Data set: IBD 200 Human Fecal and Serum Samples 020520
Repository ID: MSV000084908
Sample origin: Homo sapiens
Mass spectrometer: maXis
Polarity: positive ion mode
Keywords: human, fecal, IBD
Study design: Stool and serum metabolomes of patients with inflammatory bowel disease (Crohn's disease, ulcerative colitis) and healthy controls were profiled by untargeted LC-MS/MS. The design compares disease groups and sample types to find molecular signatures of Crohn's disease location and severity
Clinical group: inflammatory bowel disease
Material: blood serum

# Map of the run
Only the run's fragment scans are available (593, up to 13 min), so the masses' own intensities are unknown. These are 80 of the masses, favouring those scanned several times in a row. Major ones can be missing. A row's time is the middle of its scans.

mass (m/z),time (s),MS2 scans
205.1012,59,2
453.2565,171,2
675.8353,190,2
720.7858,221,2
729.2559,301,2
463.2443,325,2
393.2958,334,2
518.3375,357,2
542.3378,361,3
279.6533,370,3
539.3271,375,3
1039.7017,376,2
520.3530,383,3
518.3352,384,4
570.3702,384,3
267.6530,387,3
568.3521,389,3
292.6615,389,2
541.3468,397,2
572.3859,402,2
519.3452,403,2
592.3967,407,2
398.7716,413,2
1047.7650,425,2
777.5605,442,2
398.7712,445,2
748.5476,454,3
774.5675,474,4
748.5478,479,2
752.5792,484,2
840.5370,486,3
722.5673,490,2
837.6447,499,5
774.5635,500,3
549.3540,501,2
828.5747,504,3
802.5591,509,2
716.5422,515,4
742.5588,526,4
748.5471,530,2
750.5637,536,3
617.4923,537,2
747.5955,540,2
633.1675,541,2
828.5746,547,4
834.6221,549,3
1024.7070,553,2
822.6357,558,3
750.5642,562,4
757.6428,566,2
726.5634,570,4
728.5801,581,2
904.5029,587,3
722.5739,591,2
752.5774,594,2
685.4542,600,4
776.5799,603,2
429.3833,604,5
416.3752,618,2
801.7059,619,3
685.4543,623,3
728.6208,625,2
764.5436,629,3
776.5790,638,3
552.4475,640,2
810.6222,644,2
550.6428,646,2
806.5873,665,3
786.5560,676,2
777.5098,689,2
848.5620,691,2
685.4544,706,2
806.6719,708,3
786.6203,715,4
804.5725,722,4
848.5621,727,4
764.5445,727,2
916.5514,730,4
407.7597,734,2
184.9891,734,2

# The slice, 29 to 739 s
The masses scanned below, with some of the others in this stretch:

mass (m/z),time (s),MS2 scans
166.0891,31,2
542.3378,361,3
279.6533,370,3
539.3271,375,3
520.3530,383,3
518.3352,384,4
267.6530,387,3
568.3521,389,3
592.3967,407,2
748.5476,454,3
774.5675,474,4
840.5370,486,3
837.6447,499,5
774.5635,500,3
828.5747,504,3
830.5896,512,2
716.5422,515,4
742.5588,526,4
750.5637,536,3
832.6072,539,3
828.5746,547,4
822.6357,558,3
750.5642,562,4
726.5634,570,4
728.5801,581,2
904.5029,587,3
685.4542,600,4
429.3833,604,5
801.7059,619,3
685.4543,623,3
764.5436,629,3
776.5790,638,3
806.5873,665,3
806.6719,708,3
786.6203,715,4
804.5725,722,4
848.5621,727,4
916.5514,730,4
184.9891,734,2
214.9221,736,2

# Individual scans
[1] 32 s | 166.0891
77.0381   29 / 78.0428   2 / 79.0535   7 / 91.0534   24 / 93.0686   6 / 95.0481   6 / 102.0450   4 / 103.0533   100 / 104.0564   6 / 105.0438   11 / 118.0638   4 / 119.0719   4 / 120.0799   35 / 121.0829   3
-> [M+H]+ of C9H11NO2; a weak lead is Phenylalanine, NC(Cc1ccccc1)C(=O)O or something close to it. Confidence 0.52.
Structure candidates for C9H11NO2 [M+H]+, most likely first: Phenylalanine, NC(Cc1ccccc1)C(=O)O, p=0.35; something else, p=0.65

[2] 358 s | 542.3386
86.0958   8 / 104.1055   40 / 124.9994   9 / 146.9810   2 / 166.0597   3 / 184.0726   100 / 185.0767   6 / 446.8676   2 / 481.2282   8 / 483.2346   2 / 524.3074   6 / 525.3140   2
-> Tentatively the lipid LPC 17:0;O2 (C25H52NO9P, [M+H]+). Confidence 0.69.

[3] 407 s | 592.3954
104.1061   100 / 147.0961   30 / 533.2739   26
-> Ion formula probably C30H59NO8P+. Confidence 0.53.

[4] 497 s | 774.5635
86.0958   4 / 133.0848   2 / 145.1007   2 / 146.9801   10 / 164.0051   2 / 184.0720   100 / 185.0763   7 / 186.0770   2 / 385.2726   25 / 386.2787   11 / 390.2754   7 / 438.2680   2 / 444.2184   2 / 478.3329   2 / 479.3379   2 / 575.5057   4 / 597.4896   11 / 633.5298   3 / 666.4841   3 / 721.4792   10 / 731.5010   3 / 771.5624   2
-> Ion formula probably C42H81NO9P+. Confidence 0.66.

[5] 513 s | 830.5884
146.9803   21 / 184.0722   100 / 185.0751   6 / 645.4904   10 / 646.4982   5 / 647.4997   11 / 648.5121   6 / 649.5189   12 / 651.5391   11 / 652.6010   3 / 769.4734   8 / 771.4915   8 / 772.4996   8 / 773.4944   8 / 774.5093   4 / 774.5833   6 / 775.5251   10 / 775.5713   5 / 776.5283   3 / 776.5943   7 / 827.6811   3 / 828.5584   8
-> Ion formula probably C45H85NO10P+.

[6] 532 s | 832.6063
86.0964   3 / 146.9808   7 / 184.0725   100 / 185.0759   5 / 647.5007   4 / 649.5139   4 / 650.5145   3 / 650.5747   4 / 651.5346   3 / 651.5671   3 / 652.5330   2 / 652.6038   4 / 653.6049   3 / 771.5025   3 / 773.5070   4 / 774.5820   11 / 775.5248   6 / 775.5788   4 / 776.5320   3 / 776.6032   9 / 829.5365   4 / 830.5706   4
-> Tentatively the lipid PS 39:1 (C45H86NO10P, [M+H]+). Confidence 0.66.

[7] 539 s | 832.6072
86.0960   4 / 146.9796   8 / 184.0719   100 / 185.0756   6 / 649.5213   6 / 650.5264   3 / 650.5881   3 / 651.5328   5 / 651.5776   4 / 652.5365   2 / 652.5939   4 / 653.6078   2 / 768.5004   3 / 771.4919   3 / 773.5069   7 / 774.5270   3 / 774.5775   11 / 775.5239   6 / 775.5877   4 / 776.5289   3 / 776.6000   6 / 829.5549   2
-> Tentatively the lipid PS 39:1 (C45H86NO10P, [M+H]+). A better scan would help confirm this. Confidence 0.67.

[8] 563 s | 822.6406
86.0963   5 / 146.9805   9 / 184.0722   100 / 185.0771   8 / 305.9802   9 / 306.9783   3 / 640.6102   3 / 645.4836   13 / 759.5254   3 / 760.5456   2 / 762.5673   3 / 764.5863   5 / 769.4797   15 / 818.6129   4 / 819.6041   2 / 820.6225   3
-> Tentatively the lipid PC O-40:5 (C48H88NO7P, [M+H]+). A better scan would help confirm this. Confidence 0.66.

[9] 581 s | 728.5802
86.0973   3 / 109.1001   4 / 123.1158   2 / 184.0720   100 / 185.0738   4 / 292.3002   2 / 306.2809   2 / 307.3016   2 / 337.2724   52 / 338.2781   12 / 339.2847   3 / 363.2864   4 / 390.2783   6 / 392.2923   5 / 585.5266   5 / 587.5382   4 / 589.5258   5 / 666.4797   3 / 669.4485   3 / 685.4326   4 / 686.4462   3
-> Tentatively the lipid SM 36:3;O2 (C41H79N2O6P, [M+H]+). The selected precursor is its M+1 isotope peak. Confidence 0.52.

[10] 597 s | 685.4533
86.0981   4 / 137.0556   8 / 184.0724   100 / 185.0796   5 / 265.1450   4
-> Likely formula C36H62NO8P ([M+NH4]+, ion C36H66N2O8P+). Confidence 0.74.

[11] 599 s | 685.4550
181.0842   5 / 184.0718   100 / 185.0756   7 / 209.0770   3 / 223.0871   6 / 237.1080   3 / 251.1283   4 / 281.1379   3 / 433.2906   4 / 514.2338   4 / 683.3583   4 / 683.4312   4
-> Tentatively the lipid PC 28:5 (C36H62NO8P, [M+NH4]+). A better scan would help confirm this. Confidence 0.69.

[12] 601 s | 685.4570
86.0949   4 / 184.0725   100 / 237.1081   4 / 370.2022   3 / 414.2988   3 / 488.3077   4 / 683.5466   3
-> Tentatively the lipid PC 28:5 (C36H62NO8P, [M+NH4]+). Confidence 0.51.

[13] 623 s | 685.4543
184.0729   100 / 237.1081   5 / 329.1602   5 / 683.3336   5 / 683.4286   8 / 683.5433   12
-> Tentatively the lipid PC 28:5 (C36H62NO8P, [M+NH4]+). Confidence 0.50.

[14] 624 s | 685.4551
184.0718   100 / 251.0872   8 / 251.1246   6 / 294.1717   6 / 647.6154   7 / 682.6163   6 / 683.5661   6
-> Tentatively the lipid PC 28:5 (C36H62NO8P, [M+NH4]+). Confidence 0.59.

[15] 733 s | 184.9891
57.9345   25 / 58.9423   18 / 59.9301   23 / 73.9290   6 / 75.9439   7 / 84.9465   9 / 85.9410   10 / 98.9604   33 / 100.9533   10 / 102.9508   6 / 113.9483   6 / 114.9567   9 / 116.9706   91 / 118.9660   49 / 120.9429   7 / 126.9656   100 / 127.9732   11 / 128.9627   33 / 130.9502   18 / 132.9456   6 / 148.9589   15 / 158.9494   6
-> Reads as inorganic or metal-containing ion. Confidence 0.80.

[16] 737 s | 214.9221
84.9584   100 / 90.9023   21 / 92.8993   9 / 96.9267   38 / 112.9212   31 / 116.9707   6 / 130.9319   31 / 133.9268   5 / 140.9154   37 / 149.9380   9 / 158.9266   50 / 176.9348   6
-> Reads as inorganic or metal-containing ion. Confidence 0.80.

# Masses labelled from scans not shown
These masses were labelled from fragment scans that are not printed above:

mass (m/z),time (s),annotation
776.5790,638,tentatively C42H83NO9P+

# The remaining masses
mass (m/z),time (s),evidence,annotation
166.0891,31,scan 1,"tentatively Phenylalanine or an isomer, C9H11NO2 [M+H]+"
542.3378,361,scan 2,"tentatively LPC 17:0;O2, C25H52NO9P [M+H]+"
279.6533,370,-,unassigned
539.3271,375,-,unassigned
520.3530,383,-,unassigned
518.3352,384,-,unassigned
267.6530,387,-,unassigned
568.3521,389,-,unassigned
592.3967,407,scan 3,tentatively C30H59NO8P+
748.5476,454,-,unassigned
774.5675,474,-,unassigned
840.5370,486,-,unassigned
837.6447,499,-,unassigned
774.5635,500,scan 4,tentatively C42H81NO9P+
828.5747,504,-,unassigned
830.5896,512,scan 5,tentatively C45H85NO10P+
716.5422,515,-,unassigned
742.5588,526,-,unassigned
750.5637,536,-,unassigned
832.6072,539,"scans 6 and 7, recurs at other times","tentatively PS 39:1, C45H86NO10P [M+H]+ (perhaps background, or a peak's tail)"
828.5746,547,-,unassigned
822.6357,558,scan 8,"tentatively PC O-40:5, C48H88NO7P [M+H]+"
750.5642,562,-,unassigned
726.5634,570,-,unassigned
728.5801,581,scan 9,perhaps an isotope peak of C41H80N2O6P+
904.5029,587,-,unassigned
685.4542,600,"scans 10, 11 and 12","tentatively PC 28:5, C36H62NO8P [M+NH4]+"
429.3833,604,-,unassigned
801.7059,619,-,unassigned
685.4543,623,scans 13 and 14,"tentatively PC 28:5, C36H62NO8P [M+NH4]+"
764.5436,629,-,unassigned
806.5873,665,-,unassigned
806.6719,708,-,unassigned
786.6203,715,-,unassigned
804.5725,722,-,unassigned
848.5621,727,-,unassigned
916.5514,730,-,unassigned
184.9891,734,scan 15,probably an inorganic or metal-containing ion
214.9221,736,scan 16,probably an inorganic or metal-containing ion